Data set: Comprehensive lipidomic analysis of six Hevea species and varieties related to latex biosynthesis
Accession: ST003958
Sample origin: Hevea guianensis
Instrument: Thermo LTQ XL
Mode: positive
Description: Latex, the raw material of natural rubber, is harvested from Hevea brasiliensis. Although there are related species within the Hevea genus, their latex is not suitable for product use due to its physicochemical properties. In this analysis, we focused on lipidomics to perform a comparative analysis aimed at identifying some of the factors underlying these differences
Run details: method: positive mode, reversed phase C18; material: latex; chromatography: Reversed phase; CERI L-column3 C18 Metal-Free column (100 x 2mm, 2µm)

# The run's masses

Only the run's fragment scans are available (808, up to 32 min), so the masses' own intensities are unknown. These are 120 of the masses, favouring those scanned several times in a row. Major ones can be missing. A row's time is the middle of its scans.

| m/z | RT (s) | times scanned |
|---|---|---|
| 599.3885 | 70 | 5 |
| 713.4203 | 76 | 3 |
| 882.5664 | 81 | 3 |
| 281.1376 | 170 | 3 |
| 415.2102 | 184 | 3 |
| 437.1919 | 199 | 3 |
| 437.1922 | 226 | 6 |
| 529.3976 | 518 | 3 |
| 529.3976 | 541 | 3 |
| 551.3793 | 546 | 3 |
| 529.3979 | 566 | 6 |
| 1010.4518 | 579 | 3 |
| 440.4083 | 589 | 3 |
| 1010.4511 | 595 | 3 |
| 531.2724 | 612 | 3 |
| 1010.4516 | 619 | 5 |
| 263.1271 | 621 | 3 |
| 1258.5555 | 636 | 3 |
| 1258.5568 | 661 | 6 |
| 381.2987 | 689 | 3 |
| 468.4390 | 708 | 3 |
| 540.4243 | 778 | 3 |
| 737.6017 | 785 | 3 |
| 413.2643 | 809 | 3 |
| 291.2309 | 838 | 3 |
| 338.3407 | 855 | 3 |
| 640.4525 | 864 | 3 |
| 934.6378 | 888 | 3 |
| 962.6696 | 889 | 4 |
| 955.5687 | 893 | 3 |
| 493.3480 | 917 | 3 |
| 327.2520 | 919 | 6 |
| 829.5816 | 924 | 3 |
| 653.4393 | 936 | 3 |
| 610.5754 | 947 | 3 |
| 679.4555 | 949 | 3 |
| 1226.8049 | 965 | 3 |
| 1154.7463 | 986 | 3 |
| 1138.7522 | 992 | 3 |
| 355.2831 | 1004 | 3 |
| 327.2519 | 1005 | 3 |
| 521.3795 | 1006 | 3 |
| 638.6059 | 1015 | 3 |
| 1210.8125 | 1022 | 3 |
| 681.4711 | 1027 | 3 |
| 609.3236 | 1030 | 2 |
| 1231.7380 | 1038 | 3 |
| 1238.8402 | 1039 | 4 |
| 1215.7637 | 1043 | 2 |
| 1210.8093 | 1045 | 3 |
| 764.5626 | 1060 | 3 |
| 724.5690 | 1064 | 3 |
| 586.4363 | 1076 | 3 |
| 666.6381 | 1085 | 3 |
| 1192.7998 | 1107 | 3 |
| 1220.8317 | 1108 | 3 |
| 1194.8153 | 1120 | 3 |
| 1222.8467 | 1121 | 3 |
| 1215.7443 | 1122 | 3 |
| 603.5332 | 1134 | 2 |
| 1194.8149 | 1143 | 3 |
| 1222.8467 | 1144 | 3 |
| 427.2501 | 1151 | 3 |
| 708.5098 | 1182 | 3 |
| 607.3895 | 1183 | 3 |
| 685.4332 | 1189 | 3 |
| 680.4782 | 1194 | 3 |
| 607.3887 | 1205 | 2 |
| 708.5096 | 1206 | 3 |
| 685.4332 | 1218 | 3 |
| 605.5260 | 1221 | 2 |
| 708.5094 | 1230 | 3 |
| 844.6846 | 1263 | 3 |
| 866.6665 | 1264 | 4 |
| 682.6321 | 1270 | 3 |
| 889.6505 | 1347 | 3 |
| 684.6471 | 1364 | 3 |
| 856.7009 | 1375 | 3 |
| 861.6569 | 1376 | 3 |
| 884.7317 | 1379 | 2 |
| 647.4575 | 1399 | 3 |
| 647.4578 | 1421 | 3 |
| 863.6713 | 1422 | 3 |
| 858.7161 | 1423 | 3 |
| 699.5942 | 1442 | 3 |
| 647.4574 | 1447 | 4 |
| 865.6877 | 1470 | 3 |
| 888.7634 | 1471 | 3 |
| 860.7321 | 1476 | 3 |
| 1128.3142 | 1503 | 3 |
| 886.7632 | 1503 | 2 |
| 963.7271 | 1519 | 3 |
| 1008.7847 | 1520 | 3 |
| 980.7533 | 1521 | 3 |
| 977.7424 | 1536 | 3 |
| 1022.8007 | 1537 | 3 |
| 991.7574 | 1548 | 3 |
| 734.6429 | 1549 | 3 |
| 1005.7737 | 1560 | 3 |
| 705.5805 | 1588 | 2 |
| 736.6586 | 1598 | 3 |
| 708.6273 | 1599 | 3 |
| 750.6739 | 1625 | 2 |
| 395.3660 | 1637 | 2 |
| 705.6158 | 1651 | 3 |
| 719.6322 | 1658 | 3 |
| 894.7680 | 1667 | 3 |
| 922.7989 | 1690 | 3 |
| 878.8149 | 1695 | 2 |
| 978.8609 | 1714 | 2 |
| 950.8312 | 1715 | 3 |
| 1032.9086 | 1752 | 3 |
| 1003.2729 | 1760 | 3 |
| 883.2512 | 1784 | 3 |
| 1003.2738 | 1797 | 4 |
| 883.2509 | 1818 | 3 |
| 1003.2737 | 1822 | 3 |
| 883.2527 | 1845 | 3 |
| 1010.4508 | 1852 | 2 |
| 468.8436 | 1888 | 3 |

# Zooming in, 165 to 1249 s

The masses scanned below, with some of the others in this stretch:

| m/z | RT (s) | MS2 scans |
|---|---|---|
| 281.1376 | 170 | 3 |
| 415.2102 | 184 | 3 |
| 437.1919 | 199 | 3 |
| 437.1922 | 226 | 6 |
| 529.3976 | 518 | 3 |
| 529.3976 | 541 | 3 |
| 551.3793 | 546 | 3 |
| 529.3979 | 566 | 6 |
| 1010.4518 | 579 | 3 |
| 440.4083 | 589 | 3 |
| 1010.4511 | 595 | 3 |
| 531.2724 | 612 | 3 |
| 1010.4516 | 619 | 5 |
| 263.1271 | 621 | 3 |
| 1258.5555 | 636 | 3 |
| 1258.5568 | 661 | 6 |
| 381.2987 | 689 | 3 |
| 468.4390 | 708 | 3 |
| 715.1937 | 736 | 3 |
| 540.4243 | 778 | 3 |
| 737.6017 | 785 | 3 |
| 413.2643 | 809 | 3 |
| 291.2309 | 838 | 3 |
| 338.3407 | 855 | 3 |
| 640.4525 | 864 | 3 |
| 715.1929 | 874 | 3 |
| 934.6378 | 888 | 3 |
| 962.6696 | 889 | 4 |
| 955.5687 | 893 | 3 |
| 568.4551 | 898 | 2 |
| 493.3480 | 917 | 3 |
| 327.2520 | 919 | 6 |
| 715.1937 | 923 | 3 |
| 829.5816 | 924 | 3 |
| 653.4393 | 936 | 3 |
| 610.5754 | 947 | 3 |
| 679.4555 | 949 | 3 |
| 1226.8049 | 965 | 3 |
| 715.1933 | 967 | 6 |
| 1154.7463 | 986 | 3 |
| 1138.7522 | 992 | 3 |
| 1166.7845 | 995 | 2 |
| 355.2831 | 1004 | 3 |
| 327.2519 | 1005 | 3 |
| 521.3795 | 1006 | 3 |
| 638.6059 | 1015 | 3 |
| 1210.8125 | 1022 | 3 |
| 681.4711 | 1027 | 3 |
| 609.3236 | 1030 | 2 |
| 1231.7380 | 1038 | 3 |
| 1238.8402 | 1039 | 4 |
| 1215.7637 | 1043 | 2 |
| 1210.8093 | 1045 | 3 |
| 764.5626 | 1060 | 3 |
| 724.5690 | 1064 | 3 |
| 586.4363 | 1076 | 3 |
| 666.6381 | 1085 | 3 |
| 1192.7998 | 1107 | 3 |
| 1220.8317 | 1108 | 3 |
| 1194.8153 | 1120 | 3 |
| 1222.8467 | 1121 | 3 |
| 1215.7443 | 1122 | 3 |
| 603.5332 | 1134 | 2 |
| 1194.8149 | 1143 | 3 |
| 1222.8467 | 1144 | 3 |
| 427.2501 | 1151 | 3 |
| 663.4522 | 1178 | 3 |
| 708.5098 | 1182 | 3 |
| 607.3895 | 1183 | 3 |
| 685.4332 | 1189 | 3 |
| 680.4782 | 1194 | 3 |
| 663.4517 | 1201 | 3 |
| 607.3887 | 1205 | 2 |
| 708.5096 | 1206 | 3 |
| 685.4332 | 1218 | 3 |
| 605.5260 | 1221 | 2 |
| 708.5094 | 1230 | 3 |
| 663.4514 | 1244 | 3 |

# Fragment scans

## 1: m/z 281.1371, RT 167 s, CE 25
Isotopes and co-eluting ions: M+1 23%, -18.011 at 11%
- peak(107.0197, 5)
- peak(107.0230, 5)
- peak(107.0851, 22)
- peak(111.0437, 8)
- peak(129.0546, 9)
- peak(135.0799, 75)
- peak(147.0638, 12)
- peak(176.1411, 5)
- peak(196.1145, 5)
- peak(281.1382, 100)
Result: Ion formula C15H21O5+; adduct and structure open.
Peak assignments: 107.0851 C8H11+ | 111.0437 C6H7O2+ | 129.0546 C6H9O3+ | 135.0799 C9H11O+ | 147.0638 C6H11O4+ | 281.1382 C15H21O5+ (precursor)
Ranked candidates for C15H22O6 [M+H-H2O]+: Cc1ccc(C2OC(CO)C(O)C(C(O)CO)O2)cc1C: 10% | Cc1ccc(C2OCC(O)C(C(O)C(O)CO)O2)cc1C: 5% | other: 85%

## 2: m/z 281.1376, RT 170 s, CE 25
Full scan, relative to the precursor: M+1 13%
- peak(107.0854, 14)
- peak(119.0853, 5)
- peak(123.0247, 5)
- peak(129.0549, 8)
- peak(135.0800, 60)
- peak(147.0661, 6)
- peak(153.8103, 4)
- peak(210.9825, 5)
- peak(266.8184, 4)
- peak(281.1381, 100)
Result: Ion formula C15H21O5+; adduct and structure open. This scan alone may not settle the call.
Peak assignments: 107.0854 C8H11+ | 119.0853 C9H11+ | 129.0549 C6H9O3+ | 135.0800 C9H11O+ | 281.1381 C15H21O5+ (precursor)

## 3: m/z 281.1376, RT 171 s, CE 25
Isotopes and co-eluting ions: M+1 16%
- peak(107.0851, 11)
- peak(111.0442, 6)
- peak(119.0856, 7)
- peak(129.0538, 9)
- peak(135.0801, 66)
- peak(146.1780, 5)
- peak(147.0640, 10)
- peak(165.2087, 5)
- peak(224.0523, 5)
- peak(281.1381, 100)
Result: Ion formula C15H21O5+; adduct and structure open.
Peak assignments: 107.0851 C8H11+ | 111.0442 C6H7O2+ | 119.0856 C9H11+ | 129.0538 C6H9O3+ | 135.0801 C9H11O+ | 147.0640 C6H11O4+ | 281.1381 C15H21O5+ (precursor)
Ranked candidates for C15H22O6 [M+H-H2O]+: Cc1ccc(C2OC(CO)C(O)C(C(O)CO)O2)cc1C: 10% | Cc1ccc(C2OCC(O)C(C(O)C(O)CO)O2)cc1C: 5% | other: 85%

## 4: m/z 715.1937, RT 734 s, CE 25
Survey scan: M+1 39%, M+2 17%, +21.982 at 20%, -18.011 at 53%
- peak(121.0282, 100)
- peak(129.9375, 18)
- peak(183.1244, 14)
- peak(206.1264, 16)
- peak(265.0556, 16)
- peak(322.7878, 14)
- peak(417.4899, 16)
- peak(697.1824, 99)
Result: Level 4: C32H33Cl2FN8O6 | [M+H]+.
Peak assignments: 183.1244 C5H16FN4O2+ | 206.1264 C9H14N6+• | 697.1824 C32H32Cl2FN8O5+

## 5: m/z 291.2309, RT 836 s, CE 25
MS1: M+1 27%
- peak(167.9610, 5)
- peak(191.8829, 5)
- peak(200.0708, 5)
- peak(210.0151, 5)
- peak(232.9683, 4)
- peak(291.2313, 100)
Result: Tentative composition C19H31O2+. This scan alone may not settle the call.

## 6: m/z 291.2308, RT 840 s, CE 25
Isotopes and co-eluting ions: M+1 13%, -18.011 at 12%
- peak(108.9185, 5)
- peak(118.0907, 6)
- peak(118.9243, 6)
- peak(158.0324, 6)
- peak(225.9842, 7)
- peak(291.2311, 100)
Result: Tentative composition C19H31O2+. This scan alone may not settle the call.

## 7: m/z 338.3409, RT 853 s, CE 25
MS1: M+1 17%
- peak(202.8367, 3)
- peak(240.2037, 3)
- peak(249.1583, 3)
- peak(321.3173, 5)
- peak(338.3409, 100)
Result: Tentative composition C22H44NO+.

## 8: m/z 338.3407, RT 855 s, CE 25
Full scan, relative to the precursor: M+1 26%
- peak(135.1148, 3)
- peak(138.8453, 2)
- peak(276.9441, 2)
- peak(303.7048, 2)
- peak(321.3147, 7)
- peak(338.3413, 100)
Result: Tentative composition C22H44NO+.

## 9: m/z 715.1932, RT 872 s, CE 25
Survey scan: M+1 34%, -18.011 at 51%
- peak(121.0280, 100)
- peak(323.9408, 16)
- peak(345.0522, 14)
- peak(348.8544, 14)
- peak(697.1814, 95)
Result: Precursor loses H2O to 697.1814. Candidate ion formulas, none certain: C28H35N4O18+ 0.08.

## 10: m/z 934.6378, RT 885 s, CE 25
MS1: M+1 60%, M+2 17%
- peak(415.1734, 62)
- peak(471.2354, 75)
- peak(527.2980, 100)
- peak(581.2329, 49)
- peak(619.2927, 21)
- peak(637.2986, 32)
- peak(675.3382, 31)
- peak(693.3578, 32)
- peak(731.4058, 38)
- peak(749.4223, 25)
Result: [M+NH4]+ of C56H84O10; best candidate, uncertain: CC(C)(C)c1cc(CCC(=O)OCC(CO)(COC(=O)CCc2cc(C(C)(C)C)c(O)c(C(C)(C)C)c2)COC(=O)CCc2cc(C(C)(C)C)c(O)c(C(C)(C)C)c2)cc(C(C)(C)C)c1O. This scan alone may not settle the call.
Peak assignments: 415.1734 C23H27O7+ | 471.2354 C27H35O7+ | 527.2980 C31H43O7+ | 637.2986 C36H45O10+ | 693.3578 C40H53O10+ | 749.4223 C44H61O10+
Ranked candidates for C56H84O10 [M+NH4]+: CC(C)(C)c1cc(CCC(=O)OCC(CO)(COC(=O)CCc2cc(C(C)(C)C)c(O)c(C(C)(C)C)c2)COC(=O)CCc2cc(C(C)(C)C)c(O)c(C(C)(C)C)c2)cc(C(C)(C)C)c1O: 64% | other: 36%

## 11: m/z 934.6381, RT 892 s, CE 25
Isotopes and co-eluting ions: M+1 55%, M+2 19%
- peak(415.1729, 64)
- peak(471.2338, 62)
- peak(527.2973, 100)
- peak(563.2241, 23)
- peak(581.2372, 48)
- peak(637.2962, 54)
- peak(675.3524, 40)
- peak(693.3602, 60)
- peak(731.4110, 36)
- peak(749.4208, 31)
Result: [M+NH4]+ of C56H84O10; best candidate, uncertain: CC(C)(C)c1cc(CCC(=O)OCC(CO)(COC(=O)CCc2cc(C(C)(C)C)c(O)c(C(C)(C)C)c2)COC(=O)CCc2cc(C(C)(C)C)c(O)c(C(C)(C)C)c2)cc(C(C)(C)C)c1O. This scan alone may not settle the call.
Peak assignments: 415.1729 C23H27O7+ | 527.2973 C31H43O7+ | 637.2962 C36H45O10+ | 693.3602 C40H53O10+ | 749.4208 C44H61O10+
Ranked candidates for C56H84O10 [M+NH4]+: CC(C)(C)c1cc(CCC(=O)OCC(CO)(COC(=O)CCc2cc(C(C)(C)C)c(O)c(C(C)(C)C)c2)COC(=O)CCc2cc(C(C)(C)C)c(O)c(C(C)(C)C)c2)cc(C(C)(C)C)c1O: 64% | other: 36%

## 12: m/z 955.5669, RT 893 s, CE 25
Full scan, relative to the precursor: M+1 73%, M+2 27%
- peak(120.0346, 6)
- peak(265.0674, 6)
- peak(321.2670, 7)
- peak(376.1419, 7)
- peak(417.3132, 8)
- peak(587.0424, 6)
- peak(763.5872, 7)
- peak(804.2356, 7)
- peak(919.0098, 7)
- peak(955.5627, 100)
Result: Tentative composition C56H84KO10+. Another ion of the same compound would help confirm this.

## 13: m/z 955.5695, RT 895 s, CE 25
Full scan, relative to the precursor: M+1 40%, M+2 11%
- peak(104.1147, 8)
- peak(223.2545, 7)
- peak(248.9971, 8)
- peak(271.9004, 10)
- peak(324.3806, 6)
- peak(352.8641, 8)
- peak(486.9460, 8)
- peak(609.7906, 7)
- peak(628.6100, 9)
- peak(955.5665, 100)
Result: Tentative composition C56H84KO10+. Another ion of the same compound would help confirm this.

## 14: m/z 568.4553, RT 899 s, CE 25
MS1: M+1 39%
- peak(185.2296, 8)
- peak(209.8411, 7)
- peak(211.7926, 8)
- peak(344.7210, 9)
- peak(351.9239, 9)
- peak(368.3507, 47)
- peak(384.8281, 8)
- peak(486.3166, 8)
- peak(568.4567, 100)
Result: Tentative composition C33H62NO6+. This scan alone may not settle the call.

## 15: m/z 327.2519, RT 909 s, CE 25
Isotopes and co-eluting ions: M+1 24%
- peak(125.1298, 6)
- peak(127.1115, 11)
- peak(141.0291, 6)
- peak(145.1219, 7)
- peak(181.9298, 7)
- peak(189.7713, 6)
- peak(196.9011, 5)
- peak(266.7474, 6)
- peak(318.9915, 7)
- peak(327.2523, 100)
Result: Tentative composition C19H35O4+. This scan alone may not settle the call.

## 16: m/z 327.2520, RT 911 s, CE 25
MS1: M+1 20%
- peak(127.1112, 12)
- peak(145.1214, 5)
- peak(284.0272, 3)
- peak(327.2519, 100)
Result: Tentative composition C19H35O4+.
Peak assignments: 127.1112 C8H15O+ | 145.1214 C8H17O2+ | 327.2519 C19H35O4+ (precursor)

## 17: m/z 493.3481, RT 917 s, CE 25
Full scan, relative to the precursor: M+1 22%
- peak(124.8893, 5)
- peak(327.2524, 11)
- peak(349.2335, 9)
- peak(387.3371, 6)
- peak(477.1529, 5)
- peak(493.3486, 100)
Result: Tentative composition C27H50NaO6+.

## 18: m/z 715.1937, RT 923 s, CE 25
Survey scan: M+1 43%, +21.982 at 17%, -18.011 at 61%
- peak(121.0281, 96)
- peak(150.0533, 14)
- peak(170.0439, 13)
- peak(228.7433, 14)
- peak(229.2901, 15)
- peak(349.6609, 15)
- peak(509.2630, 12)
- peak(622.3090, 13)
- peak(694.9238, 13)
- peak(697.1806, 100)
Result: Precursor loses H2O to 697.1806.

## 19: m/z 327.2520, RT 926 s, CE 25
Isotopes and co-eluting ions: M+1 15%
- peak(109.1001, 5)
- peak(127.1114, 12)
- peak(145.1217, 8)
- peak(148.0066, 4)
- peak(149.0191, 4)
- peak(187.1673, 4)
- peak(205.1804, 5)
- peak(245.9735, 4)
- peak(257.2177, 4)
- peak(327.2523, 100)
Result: Tentative composition C19H35O4+.

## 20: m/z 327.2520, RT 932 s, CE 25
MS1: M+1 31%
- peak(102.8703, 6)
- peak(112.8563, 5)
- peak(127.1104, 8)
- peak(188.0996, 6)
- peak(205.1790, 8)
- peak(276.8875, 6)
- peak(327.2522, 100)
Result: Tentative composition C19H35O4+. This scan alone may not settle the call.

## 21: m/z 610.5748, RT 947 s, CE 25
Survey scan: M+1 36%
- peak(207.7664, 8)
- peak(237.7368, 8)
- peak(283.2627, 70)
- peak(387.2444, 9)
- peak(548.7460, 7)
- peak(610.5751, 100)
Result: Tentative composition C38H76NO4+.
Peak assignments: 283.2627 C18H35O2+ | 610.5751 C38H76NO4+ (precursor)
Ranked candidates for C38H76NO4 [M]+: bis(2-hexadecanoyloxyethyl)-dimethylazanium, CCCCCCCCCCCCCCCC(=O)OCC[N+](C)(C)CCOC(=O)CCCCCCCCCCCCCCC: 37% | other: 63%

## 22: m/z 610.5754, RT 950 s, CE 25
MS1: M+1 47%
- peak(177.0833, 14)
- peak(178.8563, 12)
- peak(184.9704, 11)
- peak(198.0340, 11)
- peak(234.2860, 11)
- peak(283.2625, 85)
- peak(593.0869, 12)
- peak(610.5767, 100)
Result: Tentative composition C38H76NO4+.
Peak assignments: 283.2625 C18H35O2+ | 610.5767 C38H76NO4+ (precursor)
Ranked candidates for C38H76NO4 [M]+: bis(2-hexadecanoyloxyethyl)-dimethylazanium, CCCCCCCCCCCCCCCC(=O)OCC[N+](C)(C)CCOC(=O)CCCCCCCCCCCCCCC: 42% | other: 58%

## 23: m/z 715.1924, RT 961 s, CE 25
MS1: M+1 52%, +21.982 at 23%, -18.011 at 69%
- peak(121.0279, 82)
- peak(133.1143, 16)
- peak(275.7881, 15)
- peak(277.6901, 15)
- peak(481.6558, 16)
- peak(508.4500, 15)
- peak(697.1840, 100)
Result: Not annotated.

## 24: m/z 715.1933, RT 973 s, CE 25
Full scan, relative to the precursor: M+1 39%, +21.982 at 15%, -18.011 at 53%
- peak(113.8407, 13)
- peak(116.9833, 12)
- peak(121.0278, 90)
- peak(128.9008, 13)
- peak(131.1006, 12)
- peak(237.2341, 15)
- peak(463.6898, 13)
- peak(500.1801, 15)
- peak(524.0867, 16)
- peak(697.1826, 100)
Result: Candidate ion formulas, none certain: C45H31O9+ 0.19.

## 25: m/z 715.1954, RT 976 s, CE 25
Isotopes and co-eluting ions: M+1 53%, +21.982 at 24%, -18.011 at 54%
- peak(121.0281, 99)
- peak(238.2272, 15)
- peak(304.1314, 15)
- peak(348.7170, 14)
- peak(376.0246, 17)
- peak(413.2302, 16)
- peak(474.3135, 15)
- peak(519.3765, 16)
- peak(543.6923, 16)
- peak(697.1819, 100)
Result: Precursor loses H2O to 697.1819. Candidate ion formulas, none certain: C33H35N2O16+ 0.26.

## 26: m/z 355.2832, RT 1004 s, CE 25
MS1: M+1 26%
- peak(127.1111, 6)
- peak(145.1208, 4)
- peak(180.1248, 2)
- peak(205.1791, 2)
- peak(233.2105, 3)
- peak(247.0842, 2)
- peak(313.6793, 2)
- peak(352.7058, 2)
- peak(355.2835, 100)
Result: Tentative composition C21H39O4+.
Peak assignments: 127.1111 C8H15O+ | 145.1208 C8H17O2+ | 205.1791 C11H25O3+ | 233.2105 C13H29O3+ | 355.2835 C21H39O4+ (precursor)
Ranked candidates for C21H38O4 [M+H]+: CCCCC(CC)C(=O)OC1CCCC1OC(=O)C(CC)CCCC: 9% | other: 91%

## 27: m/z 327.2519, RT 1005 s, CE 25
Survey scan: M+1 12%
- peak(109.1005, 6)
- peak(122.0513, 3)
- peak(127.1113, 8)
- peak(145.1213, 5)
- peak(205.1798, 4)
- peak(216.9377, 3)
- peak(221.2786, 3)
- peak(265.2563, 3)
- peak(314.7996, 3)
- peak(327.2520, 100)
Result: Ion formula C19H35O4+; adduct and structure open. This scan alone may not settle the call.

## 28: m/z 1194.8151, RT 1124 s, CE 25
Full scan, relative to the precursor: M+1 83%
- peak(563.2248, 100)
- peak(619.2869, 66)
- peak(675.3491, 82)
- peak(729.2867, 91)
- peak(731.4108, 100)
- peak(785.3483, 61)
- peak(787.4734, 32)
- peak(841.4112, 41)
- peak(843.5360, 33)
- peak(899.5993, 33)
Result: Antioxidant 1010, CC(C)(C)c1cc(CCC(=O)OCC(COC(=O)CCc2cc(C(C)(C)C)c(O)c(C(C)(C)C)c2)(COC(=O)CCc2cc(C(C)(C)C)c(O)c(C(C)(C)C)c2)COC(=O)CCc2cc(C(C)(C)C)c(O)c(C(C)(C)C)c2)cc(C(C)(C)C)c1O; C73H108O12, [M+NH4]+. No standard was run.
Peak assignments: 675.3491 C40H51O9+ | 729.2867 C41H45O12+ | 731.4108 C44H59O9+ | 785.3483 C45H53O12+ | 787.4734 C48H67O9+ | 841.4112 C49H61O12+ | 843.5360 C52H75O9+ | 899.5993 C56H83O9+

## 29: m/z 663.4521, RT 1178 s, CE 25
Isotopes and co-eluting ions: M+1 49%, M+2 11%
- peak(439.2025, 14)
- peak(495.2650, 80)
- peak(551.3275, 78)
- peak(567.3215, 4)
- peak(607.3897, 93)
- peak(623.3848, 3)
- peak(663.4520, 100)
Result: Putatively Tris(2,4-di-tert-butylphenyl)phosphate (C42H63O4P, [M+H]+): CC(C)(C)c1ccc(OP(=O)(Oc2ccc(C(C)(C)C)cc2C(C)(C)C)Oc2ccc(C(C)(C)C)cc2C(C)(C)C)c(C(C)(C)C)c1. (Organic phosphoric acids and derivatives).
Peak assignments: 607.3897 C38H56O4P+ | 663.4520 C42H64O4P+ (precursor)

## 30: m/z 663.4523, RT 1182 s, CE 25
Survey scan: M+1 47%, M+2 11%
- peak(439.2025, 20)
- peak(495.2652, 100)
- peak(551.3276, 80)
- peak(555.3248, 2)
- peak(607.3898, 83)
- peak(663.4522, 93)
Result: C42H63O4P, seen as [M+H]+. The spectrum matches Tris(2,4-di-tert-butylphenyl)phosphate, CC(C)(C)c1cc(C(C)(C)C)ccc1OP(=O)(Oc1ccc(C(C)(C)C)cc1C(C)(C)C)Oc1ccc(C(C)(C)C)cc1C(C)(C)C (MSI level 2).
Peak assignments: 607.3898 C38H56O4P+ | 663.4522 C42H64O4P+ (precursor)

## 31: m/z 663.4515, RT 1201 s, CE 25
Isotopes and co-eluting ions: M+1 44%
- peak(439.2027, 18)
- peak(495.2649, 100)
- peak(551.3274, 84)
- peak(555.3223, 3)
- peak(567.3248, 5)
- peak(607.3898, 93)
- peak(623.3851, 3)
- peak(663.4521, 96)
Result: Putatively Tris(2,4-di-tert-butylphenyl)phosphate (C42H63O4P, [M+H]+): CC(C)(C)c1ccc(OP(=O)(Oc2ccc(C(C)(C)C)cc2C(C)(C)C)Oc2ccc(C(C)(C)C)cc2C(C)(C)C)c(C(C)(C)C)c1.
Peak assignments: 495.2649 C30H40O4P+ | 551.3274 C34H48O4P+ | 607.3898 C38H56O4P+ | 663.4521 C42H64O4P+ (precursor)

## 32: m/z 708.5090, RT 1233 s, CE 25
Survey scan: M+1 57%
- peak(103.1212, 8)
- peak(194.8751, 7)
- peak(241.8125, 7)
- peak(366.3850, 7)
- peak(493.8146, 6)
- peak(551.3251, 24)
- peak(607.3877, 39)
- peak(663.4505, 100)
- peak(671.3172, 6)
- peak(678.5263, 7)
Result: Precursor loses C2H7N to 663.4505. Candidate ion formulas, none certain: C46H66N3O3+ 0.28.

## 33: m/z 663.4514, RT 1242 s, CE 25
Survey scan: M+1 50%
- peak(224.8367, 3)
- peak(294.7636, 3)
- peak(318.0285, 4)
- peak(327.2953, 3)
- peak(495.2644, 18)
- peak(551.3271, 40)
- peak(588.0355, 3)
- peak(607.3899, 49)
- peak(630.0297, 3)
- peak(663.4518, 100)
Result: Likely Tris(2,4-di-tert-butylphenyl)phosphate, CC(C)(C)c1ccc(OP(=O)(Oc2ccc(C(C)(C)C)cc2C(C)(C)C)Oc2ccc(C(C)(C)C)cc2C(C)(C)C)c(C(C)(C)C)c1 (C42H63O4P, [M+H]+). Class: Organic phosphoric acids and derivatives.
Peak assignments: 495.2644 C30H40O4P+ | 551.3271 C34H48O4P+ | 607.3899 C38H56O4P+ | 663.4518 C42H64O4P+ (precursor)
Ranked candidates for C42H63O4P [M+H]+: Tris(2,4-di-tert-butylphenyl)phosphate, CC(C)(C)c1ccc(OP(=O)(Oc2ccc(C(C)(C)C)cc2C(C)(C)C)Oc2ccc(C(C)(C)C)cc2C(C)(C)C)c(C(C)(C)C)c1: 75% | other: 25%

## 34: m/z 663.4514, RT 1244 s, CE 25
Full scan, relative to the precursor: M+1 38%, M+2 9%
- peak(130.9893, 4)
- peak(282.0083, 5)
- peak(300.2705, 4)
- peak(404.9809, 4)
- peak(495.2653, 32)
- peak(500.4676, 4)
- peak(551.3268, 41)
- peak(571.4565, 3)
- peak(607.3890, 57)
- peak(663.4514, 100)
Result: Likely Tris(2,4-di-tert-butylphenyl)phosphate, CC(C)(C)c1ccc(OP(=O)(Oc2ccc(C(C)(C)C)cc2C(C)(C)C)Oc2ccc(C(C)(C)C)cc2C(C)(C)C)c(C(C)(C)C)c1 (C42H63O4P, [M+H]+). Class: Organic phosphoric acids and derivatives.
Peak assignments: 130.9893 C4H4O3P+ | 551.3268 C34H48O4P+ | 607.3890 C38H56O4P+ | 663.4514 C42H64O4P+ (precursor)
Ranked candidates for C42H63O4P [M+H]+: Tris(2,4-di-tert-butylphenyl)phosphate, CC(C)(C)c1ccc(OP(=O)(Oc2ccc(C(C)(C)C)cc2C(C)(C)C)Oc2ccc(C(C)(C)C)cc2C(C)(C)C)c(C(C)(C)C)c1: 76% | other: 24%

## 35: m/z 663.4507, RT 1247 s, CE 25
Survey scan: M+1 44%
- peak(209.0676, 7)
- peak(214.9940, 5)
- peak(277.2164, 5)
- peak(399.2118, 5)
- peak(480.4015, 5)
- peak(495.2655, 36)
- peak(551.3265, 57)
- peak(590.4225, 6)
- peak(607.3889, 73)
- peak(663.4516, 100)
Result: Likely Tris(2,4-di-tert-butylphenyl)phosphate, CC(C)(C)c1ccc(OP(=O)(Oc2ccc(C(C)(C)C)cc2C(C)(C)C)Oc2ccc(C(C)(C)C)cc2C(C)(C)C)c(C(C)(C)C)c1 (C42H63O4P, [M+H]+).
Peak assignments: 551.3265 C34H48O4P+ | 607.3889 C38H56O4P+ | 663.4516 C42H64O4P+ (precursor)
Ranked candidates for C42H63O4P [M+H]+: Tris(2,4-di-tert-butylphenyl)phosphate, CC(C)(C)c1ccc(OP(=O)(Oc2ccc(C(C)(C)C)cc2C(C)(C)C)Oc2ccc(C(C)(C)C)cc2C(C)(C)C)c(C(C)(C)C)c1: 75% | other: 25%

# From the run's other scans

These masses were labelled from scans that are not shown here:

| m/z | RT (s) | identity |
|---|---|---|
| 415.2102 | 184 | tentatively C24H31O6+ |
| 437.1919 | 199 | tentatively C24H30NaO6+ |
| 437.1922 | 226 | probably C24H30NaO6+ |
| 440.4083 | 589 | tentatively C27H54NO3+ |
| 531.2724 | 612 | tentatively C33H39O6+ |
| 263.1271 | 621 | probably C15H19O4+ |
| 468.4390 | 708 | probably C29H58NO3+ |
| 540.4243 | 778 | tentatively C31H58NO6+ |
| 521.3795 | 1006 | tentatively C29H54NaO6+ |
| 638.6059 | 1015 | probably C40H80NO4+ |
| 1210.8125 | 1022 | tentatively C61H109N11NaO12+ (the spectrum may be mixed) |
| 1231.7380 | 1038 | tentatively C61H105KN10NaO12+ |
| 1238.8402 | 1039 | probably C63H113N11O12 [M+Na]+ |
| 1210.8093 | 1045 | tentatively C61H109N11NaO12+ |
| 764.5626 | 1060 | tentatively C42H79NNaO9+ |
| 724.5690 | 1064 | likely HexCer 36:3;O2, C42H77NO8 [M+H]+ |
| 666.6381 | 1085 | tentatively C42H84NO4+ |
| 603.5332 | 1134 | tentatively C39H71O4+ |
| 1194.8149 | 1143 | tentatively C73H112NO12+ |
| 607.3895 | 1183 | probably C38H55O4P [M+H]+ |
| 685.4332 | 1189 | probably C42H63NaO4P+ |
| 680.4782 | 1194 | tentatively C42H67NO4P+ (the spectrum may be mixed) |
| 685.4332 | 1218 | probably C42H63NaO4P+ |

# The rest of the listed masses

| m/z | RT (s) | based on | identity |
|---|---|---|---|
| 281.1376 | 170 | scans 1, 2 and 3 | C15H21O5+ |
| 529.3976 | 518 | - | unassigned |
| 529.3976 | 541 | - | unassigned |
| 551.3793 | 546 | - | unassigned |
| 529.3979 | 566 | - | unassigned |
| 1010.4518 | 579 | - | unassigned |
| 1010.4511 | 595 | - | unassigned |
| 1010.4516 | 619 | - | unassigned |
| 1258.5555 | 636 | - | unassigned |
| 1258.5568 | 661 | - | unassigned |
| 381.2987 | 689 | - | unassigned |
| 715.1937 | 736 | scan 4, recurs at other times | probably C32H33Cl2FN8O6 [M+H]+ (perhaps background, or a peak's tail) |
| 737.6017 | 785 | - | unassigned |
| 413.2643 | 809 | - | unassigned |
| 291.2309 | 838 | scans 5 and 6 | tentatively C19H31O2+ |
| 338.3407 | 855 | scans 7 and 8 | tentatively C22H44NO+ |
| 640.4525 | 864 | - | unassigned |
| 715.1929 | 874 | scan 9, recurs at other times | unassigned (perhaps background, or a peak's tail) |
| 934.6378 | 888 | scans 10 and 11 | tentatively CC(C)(C)c1cc(CCC(=O)OCC(CO)(COC(=O)CCc2cc(C(C)(C)C)c(O)c(C(C)(C)C)c2)COC(=O)CCc2cc(C(C)(C)C)c(O)c(C(C)(C)C)c2)cc(C(C)(C)C)c1O, C56H84O10 [M+NH4]+, usually a lab contaminant |
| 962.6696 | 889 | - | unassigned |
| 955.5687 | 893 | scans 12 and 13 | tentatively C56H84KO10+ |
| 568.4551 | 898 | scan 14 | tentatively C33H62NO6+ |
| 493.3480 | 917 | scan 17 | tentatively C27H50NaO6+ |
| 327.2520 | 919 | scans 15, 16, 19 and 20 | tentatively C19H35O4+ |
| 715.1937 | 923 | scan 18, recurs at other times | unassigned (perhaps background, or a peak's tail) |
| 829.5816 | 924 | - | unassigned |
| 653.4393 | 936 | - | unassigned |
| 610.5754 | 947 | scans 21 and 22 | tentatively C38H76NO4+ |
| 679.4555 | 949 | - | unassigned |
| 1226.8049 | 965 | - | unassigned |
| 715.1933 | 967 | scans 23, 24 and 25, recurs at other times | unassigned (perhaps background, or a peak's tail) |
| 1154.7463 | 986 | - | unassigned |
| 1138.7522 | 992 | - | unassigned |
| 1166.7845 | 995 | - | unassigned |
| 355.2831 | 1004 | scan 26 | tentatively C21H39O4+ |
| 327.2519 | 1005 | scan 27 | probably C19H35O4+ |
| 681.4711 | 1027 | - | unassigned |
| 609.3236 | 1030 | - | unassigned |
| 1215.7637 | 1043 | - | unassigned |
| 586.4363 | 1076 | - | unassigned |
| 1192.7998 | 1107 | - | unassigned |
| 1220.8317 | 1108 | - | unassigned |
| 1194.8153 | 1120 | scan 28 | Antioxidant 1010, C73H108O12 [M+NH4]+, usually a lab contaminant |
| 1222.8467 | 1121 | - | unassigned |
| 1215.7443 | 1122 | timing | probably [M+K]+ of the molecule that gives 1194.8153 (Antioxidant 1010), usually a lab contaminant |
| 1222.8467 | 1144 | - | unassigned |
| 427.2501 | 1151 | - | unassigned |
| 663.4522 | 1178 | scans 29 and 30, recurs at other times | putatively Tris(2,4-di-tert-butylphenyl)phosphate, C42H63O4P [M+H]+, usually a lab contaminant (perhaps background, or a peak's tail) |
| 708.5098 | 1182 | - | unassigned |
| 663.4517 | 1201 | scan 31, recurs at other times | putatively Tris(2,4-di-tert-butylphenyl)phosphate, C42H63O4P [M+H]+, usually a lab contaminant (perhaps background, or a peak's tail) |
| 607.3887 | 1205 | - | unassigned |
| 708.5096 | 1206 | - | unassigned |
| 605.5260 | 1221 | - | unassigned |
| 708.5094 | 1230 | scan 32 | unassigned |
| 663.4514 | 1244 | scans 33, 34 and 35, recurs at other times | likely Tris(2,4-di-tert-butylphenyl)phosphate, C42H63O4P [M+H]+, usually a lab contaminant (perhaps background, or a peak's tail) |

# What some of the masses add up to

- At 1120 s, 2 masses probably come from one molecule, Antioxidant 1010 (C73H108O12), usually a lab contaminant: 1194.8153 [M+NH4]+ and 1215.7443 [M+K]+.